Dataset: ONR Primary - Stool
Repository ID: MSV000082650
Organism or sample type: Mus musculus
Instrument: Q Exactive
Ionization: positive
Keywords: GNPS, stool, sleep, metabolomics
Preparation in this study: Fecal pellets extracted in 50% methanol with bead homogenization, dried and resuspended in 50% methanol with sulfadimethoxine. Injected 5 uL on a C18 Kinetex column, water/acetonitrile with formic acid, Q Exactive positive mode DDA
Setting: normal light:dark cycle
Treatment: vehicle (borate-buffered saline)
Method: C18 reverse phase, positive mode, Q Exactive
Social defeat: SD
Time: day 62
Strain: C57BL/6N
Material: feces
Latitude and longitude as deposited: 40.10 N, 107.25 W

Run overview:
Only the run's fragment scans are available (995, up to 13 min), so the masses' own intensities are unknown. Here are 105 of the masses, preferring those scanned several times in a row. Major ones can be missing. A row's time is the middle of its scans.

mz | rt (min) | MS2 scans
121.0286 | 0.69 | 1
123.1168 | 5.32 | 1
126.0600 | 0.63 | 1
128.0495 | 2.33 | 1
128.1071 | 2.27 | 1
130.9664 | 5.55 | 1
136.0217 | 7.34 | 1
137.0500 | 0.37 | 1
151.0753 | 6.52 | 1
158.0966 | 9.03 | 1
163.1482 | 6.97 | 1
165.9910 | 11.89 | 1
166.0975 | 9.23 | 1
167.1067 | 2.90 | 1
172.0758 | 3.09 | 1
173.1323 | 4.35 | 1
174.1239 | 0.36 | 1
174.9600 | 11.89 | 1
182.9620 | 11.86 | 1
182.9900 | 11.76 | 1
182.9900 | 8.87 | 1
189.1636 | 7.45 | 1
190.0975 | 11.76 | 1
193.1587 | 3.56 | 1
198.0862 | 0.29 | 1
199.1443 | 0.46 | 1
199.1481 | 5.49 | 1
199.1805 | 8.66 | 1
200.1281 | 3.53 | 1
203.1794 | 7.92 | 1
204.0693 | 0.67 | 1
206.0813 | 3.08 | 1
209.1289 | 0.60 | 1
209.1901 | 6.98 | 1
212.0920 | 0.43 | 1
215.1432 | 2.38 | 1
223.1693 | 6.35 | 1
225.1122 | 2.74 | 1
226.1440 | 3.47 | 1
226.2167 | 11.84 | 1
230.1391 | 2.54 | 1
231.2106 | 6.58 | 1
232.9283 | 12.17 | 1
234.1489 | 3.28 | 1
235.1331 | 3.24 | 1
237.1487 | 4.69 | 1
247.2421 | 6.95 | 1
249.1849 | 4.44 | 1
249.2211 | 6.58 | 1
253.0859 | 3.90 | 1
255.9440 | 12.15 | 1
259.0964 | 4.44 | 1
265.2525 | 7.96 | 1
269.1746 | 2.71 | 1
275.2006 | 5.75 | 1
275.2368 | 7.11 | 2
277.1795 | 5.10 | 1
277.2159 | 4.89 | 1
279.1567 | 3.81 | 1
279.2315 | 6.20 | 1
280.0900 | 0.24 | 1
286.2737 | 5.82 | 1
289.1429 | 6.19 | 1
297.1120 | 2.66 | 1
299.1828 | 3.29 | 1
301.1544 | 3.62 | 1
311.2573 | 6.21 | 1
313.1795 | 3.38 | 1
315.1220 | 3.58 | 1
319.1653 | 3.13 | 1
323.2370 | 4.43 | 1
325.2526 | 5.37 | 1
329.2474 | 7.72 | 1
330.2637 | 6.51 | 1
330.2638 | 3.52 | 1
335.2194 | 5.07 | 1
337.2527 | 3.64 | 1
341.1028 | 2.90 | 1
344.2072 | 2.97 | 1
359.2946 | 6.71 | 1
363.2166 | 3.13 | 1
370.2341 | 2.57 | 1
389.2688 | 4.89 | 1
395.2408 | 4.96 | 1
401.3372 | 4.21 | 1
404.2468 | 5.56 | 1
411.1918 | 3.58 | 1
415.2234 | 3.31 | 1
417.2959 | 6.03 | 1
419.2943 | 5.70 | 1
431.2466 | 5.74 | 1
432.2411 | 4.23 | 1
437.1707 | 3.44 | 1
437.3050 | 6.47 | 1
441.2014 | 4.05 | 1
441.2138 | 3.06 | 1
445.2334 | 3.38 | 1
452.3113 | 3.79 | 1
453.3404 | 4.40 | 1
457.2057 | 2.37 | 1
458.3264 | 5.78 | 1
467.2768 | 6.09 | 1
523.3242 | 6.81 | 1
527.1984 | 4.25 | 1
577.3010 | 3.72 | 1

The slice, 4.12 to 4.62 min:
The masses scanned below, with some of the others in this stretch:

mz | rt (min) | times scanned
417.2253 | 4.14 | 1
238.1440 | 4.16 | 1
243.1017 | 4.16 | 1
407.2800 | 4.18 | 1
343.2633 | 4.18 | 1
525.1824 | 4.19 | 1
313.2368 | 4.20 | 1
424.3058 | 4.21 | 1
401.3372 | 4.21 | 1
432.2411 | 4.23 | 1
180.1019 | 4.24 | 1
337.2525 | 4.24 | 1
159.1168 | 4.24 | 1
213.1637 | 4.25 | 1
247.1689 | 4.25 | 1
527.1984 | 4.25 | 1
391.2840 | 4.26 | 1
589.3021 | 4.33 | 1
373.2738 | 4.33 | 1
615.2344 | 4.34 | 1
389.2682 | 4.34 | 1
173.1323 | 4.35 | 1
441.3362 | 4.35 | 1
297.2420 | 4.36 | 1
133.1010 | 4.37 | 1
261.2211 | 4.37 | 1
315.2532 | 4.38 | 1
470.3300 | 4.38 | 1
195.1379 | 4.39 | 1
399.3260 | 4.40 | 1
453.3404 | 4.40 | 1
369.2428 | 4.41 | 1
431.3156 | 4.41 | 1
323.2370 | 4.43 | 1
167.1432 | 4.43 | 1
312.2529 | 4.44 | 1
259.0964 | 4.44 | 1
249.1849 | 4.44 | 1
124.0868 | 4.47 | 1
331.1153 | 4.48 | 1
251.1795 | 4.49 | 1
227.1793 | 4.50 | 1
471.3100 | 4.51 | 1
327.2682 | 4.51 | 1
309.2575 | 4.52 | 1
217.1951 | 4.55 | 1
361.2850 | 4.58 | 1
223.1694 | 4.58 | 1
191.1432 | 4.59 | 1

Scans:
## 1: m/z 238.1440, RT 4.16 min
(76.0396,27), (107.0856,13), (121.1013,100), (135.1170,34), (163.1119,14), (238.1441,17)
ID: Ion formula C13H20NO3+; adduct and structure open. (p = 0.99). Class: Carboxylic acids and derivatives.
Annotated peaks: 238.1441: C13H20NO3+ precursor; 163.1119: C11H15O+ (C2H5NO2 lost); 135.1170: C10H15+; 121.1013: C9H13+; 107.0856: C8H11+; 76.0396: C2H6NO2+

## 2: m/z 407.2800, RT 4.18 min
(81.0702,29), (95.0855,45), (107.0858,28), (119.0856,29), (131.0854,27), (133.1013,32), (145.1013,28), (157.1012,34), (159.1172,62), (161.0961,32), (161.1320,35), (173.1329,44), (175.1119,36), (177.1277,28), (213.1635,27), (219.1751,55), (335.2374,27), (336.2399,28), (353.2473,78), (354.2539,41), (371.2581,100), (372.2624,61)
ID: Ion formula C24H39O5+; adduct and structure open. (p = 1.00). Class: Steroids and steroid derivatives.
Annotated peaks: 371.2581: C24H35O3+ (2 H2O lost); 353.2473: C24H33O2+ (3 H2O lost); 335.2374: C24H31O+; 219.1751: C15H23O+; 213.1635: C16H21+; 177.1277: C12H17O+; 175.1119: C12H15O+; 173.1329: C13H17+; 161.1320: C12H17+; 161.0961: C11H13O+; 159.1172: C12H15+; 157.1012: C12H13+; 145.1013: C11H13+; 133.1013: C10H13+; 131.0854: C10H11+; 119.0856: C9H11+; 107.0858: C8H11+; 95.0855: C7H11+; 81.0702: C6H9+

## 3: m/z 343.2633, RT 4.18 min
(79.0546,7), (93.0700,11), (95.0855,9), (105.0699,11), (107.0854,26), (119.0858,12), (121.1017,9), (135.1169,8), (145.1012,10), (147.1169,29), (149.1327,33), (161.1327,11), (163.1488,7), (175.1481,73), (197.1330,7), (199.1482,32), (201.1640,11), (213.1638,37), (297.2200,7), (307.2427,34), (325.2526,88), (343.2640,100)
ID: Ion formula C23H35O2+; adduct and structure open. (p = 1.00).
Annotated peaks: 343.2640: C23H35O2+ precursor; 325.2526: C23H33O+ (H2O lost); 307.2427: C23H31+ (2 H2O lost); 213.1638: C16H21+; 201.1640: C15H21+; 199.1482: C15H19+; 197.1330: C15H17+; 175.1481: C13H19+; 163.1488: C12H19+; 161.1327: C12H17+; 149.1327: C11H17+; 147.1169: C11H15+; 145.1012: C11H13+; 135.1169: C10H15+; 121.1017: C9H13+; 119.0858: C9H11+; 107.0854: C8H11+; 105.0699: C8H9+; 95.0855: C7H11+; 93.0700: C7H9+; 79.0546: C6H7+
Possible structures for C23H34O2 [M+H]+ (probability): CC12CCC(O)CC1CCC1C2CCC23CC4CC4C(=O)C2CCC13, p=0.23; CC12CCC(O)CC1=CCC1C2CCC2(C)C1CC1CCCC(=O)C12, p=0.07; C#CC1(O)CCC2(C)C(CCC3C2CCC2(C)C(C(C)=O)CCC32)C1, p=0.04; not listed, p=0.66

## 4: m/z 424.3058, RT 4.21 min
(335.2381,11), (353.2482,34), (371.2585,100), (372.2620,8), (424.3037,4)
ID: [M+NH4]+ of C24H38O5; probably 3-Dehydrocholic acid, CC(CCC(=O)O)C1CCC2C3C(O)CC4CC(=O)CCC4(C)C3CC(O)C12C or a near isomer. (p = 0.87). Class: Steroids and steroid derivatives.
Annotated peaks: 424.3037: C24H42NO5+ precursor; 371.2585: C24H35O3+ (2 H2O + NH3 lost); 353.2482: C24H33O2+; 335.2381: C24H31O+
Possible structures for C24H38O5 [M+NH4]+ (probability): 3-Dehydrocholic acid, CC(CCC(=O)O)C1CCC2C3C(O)CC4CC(=O)CCC4(C)C3CC(O)C12C, p=0.39; not listed, p=0.61

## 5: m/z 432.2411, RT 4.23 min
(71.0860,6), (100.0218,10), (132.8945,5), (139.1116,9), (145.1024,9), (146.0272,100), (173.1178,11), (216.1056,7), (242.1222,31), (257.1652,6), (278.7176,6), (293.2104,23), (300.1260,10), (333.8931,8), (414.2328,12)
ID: Candidate ion formulas, none certain: C21H38NO6S+ 0.88. If right, neutral C21H37NO6S, [M+H]+. Under C21H38NO6S+: assigned product ions: 414.2328 C21H36NO5S+, 300.1260 C14H22NO4S+, 293.2104 C18H29O3+, 242.1222 C12H20NO2S+, 216.1056 C10H18NO2S+, 173.1178 C9H17O3+, 146.0272 C5H8NO2S+, 139.1116 C9H15O+, 100.0218 C4H6NS+, 71.0860 C5H11+.

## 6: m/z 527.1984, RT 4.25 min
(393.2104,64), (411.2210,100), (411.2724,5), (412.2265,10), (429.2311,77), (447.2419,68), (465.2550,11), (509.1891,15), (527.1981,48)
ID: Losses from the precursor: H2O to 509.1891, SO3 to 447.2419.

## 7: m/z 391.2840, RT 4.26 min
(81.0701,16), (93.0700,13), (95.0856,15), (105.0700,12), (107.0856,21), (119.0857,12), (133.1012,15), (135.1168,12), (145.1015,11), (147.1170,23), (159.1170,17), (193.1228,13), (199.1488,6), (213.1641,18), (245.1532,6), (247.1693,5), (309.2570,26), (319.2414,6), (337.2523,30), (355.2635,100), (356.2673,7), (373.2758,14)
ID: Likely formula C24H38O4 ([M+H]+, ion C24H39O4+). (p = 0.91). Class: Steroids and steroid derivatives.
Annotated peaks: 373.2758: C24H37O3+ (H2O lost); 355.2635: C24H35O2+ (2 H2O lost); 337.2523: C24H33O+ (3 H2O lost); 319.2414: C24H31+; 309.2570: C23H33+; 247.1693: C16H23O2+; 245.1532: C16H21O2+; 213.1641: C16H21+; 199.1488: C15H19+; 193.1228: C12H17O2+; 159.1170: C12H15+; 147.1170: C11H15+; 145.1015: C11H13+; 135.1168: C10H15+; 133.1012: C10H13+; 119.0857: C9H11+; 107.0856: C8H11+; 105.0700: C8H9+; 95.0856: C7H11+; 93.0700: C7H9+; 81.0701: C6H9+

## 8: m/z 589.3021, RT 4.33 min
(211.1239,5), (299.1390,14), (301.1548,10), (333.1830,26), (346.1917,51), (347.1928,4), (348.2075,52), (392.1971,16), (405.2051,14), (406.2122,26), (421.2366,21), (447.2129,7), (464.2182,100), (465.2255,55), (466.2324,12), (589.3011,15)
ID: Likely formula C33H40N4O6 ([M+H]+, ion C33H41N4O6+). (p = 0.85).
Annotated peaks: 589.3011: C33H41N4O6+ precursor; 466.2324: C26H32N3O5+; 465.2255: C26H31N3O5+•; 464.2182: C26H30N3O5+; 406.2122: C24H28N3O3+; 392.1971: C23H26N3O3+; 348.2075: C22H26N3O+; 346.1917: C22H24N3O+; 333.1830: C21H23N3O+•; 301.1548: C17H21N2O3+; 299.1390: C17H19N2O3+; 211.1239: C14H15N2+
Possible structures for C33H40N4O6 [M+H]+ (probability): CC=C1C(=CC2=NC(=Cc3[nH]c(CC4NC(=O)C(CC)=C4C)c(C)c3CCC(=O)O)C(CCC(=O)O)=C2C)NC(=O)C1C (in silico), p=0.10; not listed, p=0.90

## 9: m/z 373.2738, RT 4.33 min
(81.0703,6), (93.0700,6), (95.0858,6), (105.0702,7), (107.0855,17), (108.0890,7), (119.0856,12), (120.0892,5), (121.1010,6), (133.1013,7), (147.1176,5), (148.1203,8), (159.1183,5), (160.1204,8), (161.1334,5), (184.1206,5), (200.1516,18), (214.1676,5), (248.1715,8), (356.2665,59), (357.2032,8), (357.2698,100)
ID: Appears at about the same time as scan 7, and the two masses fit one molecule, C24H38O4, as [M+H]+ there and [M+H-H2O]+ here. That would make the ion C24H37O3+.

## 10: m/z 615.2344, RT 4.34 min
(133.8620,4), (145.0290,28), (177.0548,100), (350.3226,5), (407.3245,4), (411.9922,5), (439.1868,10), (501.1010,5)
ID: Tentative composition C34H35N2O9+. (p = 0.66).
Annotated peaks: 439.1868: C24H27N2O6+; 177.0548: C10H9O3+; 145.0290: C9H5O2+

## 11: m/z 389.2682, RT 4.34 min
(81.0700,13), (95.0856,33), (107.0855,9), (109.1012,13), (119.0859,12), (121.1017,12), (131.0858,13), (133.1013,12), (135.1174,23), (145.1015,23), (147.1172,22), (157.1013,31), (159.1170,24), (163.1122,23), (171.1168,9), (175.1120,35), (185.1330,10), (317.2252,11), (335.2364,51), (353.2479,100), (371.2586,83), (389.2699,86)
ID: Likely formula C24H40O6 ([M+H-2H2O]+, ion C24H37O4+). (p = 0.80). Class: Steroids and steroid derivatives.
Annotated peaks: 389.2699: C24H37O4+ precursor; 371.2586: C24H35O3+ (H2O lost); 353.2479: C24H33O2+ (2 H2O lost); 335.2364: C24H31O+ (3 H2O lost); 185.1330: C14H17+; 175.1120: C12H15O+; 171.1168: C13H15+; 163.1122: C11H15O+; 159.1170: C12H15+; 157.1013: C12H13+; 147.1172: C11H15+; 145.1015: C11H13+; 135.1174: C10H15+; 133.1013: C10H13+; 131.0858: C10H11+; 121.1017: C9H13+; 119.0859: C9H11+; 109.1012: C8H13+; 107.0855: C8H11+; 95.0856: C7H11+; 81.0700: C6H9+
Possible structures (probability): 3beta,7alpha,12alpha-Trihydroxychol-5-en-24-oic Acid, CC(CCC(=O)O)C1CCC2C3C(O)C=C4CC(O)CCC4(C)C3CC(O)C12C as [M+H-H2O]+, p=0.11; CC(CCC(=O)O)C1CCC2C3C(O)C(O)C4CC(O)CCC4(C)C3CC(O)C12C as [M+H-2H2O]+, p=0.05; CC(CCC(=O)O)C1CCC2C3C(=O)C(O)C4CC(O)CCC4(C)C3CCC12C as [M+H-H2O]+, p=0.04; not listed, p=0.80

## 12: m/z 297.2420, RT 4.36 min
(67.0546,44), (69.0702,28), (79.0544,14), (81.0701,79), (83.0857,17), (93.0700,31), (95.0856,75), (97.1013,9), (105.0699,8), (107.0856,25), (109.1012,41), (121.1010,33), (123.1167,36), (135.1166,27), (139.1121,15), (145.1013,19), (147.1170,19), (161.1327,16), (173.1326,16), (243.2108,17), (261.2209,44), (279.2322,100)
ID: Tentatively the lipid FA 18:1;O2 (C18H34O4, [M+H-H2O]+). (p = 0.55).
Annotated peaks: 279.2322: C18H31O2+ (H2O lost); 261.2209: C18H29O+ (2 H2O lost); 243.2108: C18H27+ (3 H2O lost); 161.1327: C12H17+; 147.1170: C11H15+; 145.1013: C11H13+; 139.1121: C9H15O+; 135.1166: C10H15+; 123.1167: C9H15+; 121.1010: C9H13+; 109.1012: C8H13+; 107.0856: C8H11+; 105.0699: C8H9+; 97.1013: C7H13+; 95.0856: C7H11+; 93.0700: C7H9+; 83.0857: C6H11+; 81.0701: C6H9+; 79.0544: C6H7+; 69.0702: C5H9+; 67.0546: C5H7+

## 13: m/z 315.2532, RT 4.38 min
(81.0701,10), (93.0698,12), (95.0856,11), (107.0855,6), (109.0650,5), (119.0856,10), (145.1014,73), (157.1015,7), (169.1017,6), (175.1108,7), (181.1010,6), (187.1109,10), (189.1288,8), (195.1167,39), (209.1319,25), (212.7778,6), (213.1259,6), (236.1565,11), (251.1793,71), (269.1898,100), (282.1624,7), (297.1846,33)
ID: Tentative composition C18H35O4+. This ion alone may not settle the call.

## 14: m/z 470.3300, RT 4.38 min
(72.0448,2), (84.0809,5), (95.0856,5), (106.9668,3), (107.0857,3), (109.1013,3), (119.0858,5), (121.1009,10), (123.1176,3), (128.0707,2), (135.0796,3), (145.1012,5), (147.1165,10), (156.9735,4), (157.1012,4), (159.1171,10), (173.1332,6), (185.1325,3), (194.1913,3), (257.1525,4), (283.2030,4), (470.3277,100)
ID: Fragments with one fitting formula: 173.1332 C13H17+, 159.1171 C12H15+, 157.1012 C12H13+, 147.1165 C11H15+, 145.1012 C11H13+, 128.0707 C6H10NO2+, 123.1176 C9H15+, 121.1009 C9H13+, 119.0858 C9H11+, 109.1013 C8H13+, 107.0857 C8H11+, 95.0856 C7H11+, 84.0809 C5H10N+, 72.0448 C3H6NO+. Commonly read as 84.0809 (lysine or pipecolate immonium), though other structures fit.

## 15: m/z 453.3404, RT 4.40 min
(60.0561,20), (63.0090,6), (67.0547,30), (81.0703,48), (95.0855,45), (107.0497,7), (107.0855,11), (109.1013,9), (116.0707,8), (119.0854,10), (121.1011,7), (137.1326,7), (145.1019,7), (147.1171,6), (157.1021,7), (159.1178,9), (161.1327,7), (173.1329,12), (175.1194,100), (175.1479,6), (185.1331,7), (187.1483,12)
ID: Fragments with one fitting formula: 173.1329 C13H17+, 161.1327 C12H17+, 147.1171 C11H15+, 145.1019 C11H13+, 137.1326 C10H17+, 121.1011 C9H13+, 119.0854 C9H11+, 116.0707 C5H10NO2+, 109.1013 C8H13+, 107.0855 C8H11+, 107.0497 C7H7O+, 95.0855 C7H11+, 81.0703 C6H9+, 67.0547 C5H7+.

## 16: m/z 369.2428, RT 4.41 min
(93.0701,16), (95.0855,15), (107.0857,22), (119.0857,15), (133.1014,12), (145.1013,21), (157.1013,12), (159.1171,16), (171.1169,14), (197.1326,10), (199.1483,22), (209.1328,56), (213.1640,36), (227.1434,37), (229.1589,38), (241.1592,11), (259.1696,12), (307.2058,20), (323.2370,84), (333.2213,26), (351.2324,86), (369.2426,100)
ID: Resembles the [M+H-2H2O]+ spectrum of 3-alpha-7-beta-12-keto (CC(CCC(=O)O)C1CCC2C3C(O)CC4CC(O)CCC4(C)C3CC(=O)C12C, m/z 371.2581); the precursor differs by -H2. Ion formula C24H33O3+. The formula is firmer than the structure.
Annotated peaks: 369.2426: C24H33O3+ precursor; 351.2324: C24H31O2+ (H2O lost); 333.2213: C24H29O+ (2 H2O lost); 323.2370: C23H31O+ (CH2O2 lost); 259.1696: C17H23O2+; 241.1592: C17H21O+; 229.1589: C16H21O+; 227.1434: C16H19O+; 213.1640: C16H21+; 209.1328: C16H17+; 199.1483: C15H19+; 197.1326: C15H17+; 171.1169: C13H15+; 159.1171: C12H15+; 157.1013: C12H13+; 145.1013: C11H13+; 133.1014: C10H13+; 119.0857: C9H11+; 107.0857: C8H11+; 95.0855: C7H11+; 93.0701: C7H9+

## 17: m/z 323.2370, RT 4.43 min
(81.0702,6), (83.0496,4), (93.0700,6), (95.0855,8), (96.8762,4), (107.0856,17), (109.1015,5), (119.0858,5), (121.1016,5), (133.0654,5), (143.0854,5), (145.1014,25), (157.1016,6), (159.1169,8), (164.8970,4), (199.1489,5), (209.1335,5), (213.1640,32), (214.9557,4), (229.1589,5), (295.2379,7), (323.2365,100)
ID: Ion formula C23H31O+; adduct and structure open. (p = 0.97).
Annotated peaks: 323.2365: C23H31O+ precursor; 229.1589: C16H21O+ (C7H10 lost); 213.1640: C16H21+; 209.1335: C16H17+; 199.1489: C15H19+; 159.1169: C12H15+; 157.1016: C12H13+; 145.1014: C11H13+; 143.0854: C11H11+; 133.0654: C9H9O+; 121.1016: C9H13+; 119.0858: C9H11+; 109.1015: C8H13+; 107.0856: C8H11+; 95.0855: C7H11+; 93.0700: C7H9+; 83.0496: C5H7O+; 81.0702: C6H9+

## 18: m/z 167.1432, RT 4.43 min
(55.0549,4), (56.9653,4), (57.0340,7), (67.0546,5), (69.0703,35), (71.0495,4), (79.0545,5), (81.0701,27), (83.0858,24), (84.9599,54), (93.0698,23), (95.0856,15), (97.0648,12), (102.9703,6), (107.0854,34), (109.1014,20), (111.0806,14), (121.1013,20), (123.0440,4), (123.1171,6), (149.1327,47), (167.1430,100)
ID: Ion formula C11H19O+; adduct and structure open. (p = 1.00).
Annotated peaks: 167.1430: C11H19O+ precursor; 149.1327: C11H17+ (H2O lost); 123.1171: C9H15+ (C2H4O lost); 121.1013: C9H13+ (C2H6O lost); 111.0806: C7H11O+ (C4H8 lost); 109.1014: C8H13+ (C3H6O lost); 107.0854: C8H11+ (C3H8O lost); 97.0648: C6H9O+ (C5H10 lost); 95.0856: C7H11+ (C4H8O lost); 93.0698: C7H9+ (C4H10O lost); 83.0858: C6H11+ (C5H8O lost); 81.0701: C6H9+ (C5H10O lost); 79.0545: C6H7+ (C5H12O lost); 71.0495: C4H7O+ (C7H12 lost); 69.0703: C5H9+ (C6H10O lost); 67.0546: C5H7+; 57.0340: C3H5O+; 55.0549: C4H7+

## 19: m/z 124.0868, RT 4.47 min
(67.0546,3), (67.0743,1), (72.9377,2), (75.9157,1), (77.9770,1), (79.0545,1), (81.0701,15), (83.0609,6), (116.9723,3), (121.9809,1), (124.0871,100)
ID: Ion formula C6H10N3+; adduct and structure open.

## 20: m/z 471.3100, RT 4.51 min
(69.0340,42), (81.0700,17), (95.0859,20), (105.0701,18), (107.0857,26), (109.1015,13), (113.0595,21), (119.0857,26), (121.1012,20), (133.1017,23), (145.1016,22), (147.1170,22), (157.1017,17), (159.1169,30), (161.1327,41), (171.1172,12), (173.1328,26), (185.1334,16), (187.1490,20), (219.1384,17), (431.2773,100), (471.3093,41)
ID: Tentative composition C29H43O5+. (p = 0.83).
Annotated peaks: 471.3093: C29H43O5+ precursor; 219.1384: C14H19O2+; 187.1490: C14H19+; 185.1334: C14H17+; 173.1328: C13H17+; 171.1172: C13H15+; 161.1327: C12H17+; 159.1169: C12H15+; 157.1017: C12H13+; 147.1170: C11H15+; 145.1016: C11H13+; 133.1017: C10H13+; 121.1012: C9H13+; 119.0857: C9H11+; 113.0595: C6H9O2+; 109.1015: C8H13+; 107.0857: C8H11+; 105.0701: C8H9+; 95.0859: C7H11+; 81.0700: C6H9+; 69.0340: C4H5O+

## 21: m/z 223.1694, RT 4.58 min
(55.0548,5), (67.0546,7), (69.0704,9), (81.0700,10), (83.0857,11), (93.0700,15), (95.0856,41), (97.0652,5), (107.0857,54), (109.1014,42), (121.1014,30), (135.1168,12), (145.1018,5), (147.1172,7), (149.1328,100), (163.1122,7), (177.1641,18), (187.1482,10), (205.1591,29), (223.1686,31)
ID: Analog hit: Walleminone | C=C1CC(O)C(O)C(C)C(=O)CC2C1CC2(C)C | [M+H-H2O]+ | delta -12.0000 | -C. That gives C14H23O2+. The link is tentative.
Annotated peaks: 223.1686: C14H23O2+ precursor; 205.1591: C14H21O+ (H2O lost); 187.1482: C14H19+ (2 H2O lost); 177.1641: C13H21+ (CH2O2 lost); 163.1122: C11H15O+ (C3H8O lost); 149.1328: C11H17+ (C3H6O2 lost); 147.1172: C11H15+ (C3H8O2 lost); 145.1018: C11H13+; 135.1168: C10H15+ (C4H8O2 lost); 121.1014: C9H13+; 109.1014: C8H13+; 107.0857: C8H11+; 97.0652: C6H9O+; 95.0856: C7H11+; 93.0700: C7H9+; 83.0857: C6H11+; 81.0700: C6H9+; 69.0704: C5H9+; 67.0546: C5H7+; 55.0548: C4H7+

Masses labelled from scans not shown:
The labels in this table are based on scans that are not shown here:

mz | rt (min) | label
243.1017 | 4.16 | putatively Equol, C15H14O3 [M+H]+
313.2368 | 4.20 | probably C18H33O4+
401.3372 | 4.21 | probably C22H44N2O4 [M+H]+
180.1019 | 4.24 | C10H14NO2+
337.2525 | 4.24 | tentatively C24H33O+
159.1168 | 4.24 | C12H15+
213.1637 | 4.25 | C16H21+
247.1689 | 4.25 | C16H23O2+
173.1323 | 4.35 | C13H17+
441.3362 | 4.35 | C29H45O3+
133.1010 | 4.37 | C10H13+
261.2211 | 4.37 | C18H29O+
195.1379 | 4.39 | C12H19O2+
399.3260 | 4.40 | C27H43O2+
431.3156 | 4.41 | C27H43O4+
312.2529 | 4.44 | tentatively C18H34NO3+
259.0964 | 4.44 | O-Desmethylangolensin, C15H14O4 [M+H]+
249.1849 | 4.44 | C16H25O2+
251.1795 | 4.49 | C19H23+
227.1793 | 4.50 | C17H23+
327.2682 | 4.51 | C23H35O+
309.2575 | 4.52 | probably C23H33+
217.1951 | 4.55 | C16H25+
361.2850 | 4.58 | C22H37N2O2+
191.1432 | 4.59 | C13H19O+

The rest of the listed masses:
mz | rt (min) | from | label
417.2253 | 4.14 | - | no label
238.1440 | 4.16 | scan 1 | C13H20NO3+
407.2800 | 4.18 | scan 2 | C24H39O5+
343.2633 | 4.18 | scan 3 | C23H35O2+
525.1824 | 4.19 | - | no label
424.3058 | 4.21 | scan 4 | likely 3-Dehydrocholic acid or an isomer, C24H38O5 [M+NH4]+
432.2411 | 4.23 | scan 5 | no label
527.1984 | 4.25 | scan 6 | no label
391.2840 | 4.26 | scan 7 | probably C24H38O4 [M+H]+
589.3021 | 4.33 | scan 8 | probably C33H40N4O6 [M+H]+
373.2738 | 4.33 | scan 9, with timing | probably [M+H-H2O]+ of the molecule that gives 391.2840 (C24H38O4)
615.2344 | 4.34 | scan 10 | tentatively C34H35N2O9+
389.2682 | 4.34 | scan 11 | probably C24H40O6 [M+H-2H2O]+
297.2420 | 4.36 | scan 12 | tentatively FA 18:1;O2, C18H34O4 [M+H-H2O]+
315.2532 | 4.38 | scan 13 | tentatively C18H35O4+
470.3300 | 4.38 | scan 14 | no label
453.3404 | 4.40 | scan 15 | no label
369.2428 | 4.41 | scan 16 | C24H33O3+
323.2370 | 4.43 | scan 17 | C23H31O+
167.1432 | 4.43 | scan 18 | C11H19O+
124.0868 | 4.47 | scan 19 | probably C6H10N3+
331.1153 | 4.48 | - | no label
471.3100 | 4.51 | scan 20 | tentatively C29H43O5+
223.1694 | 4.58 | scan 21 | C14H23O2+

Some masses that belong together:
- At 4.26 min, 2 masses probably come from one molecule, C24H38O4: 391.2840 [M+H]+ and 373.2738 [M+H-H2O]+.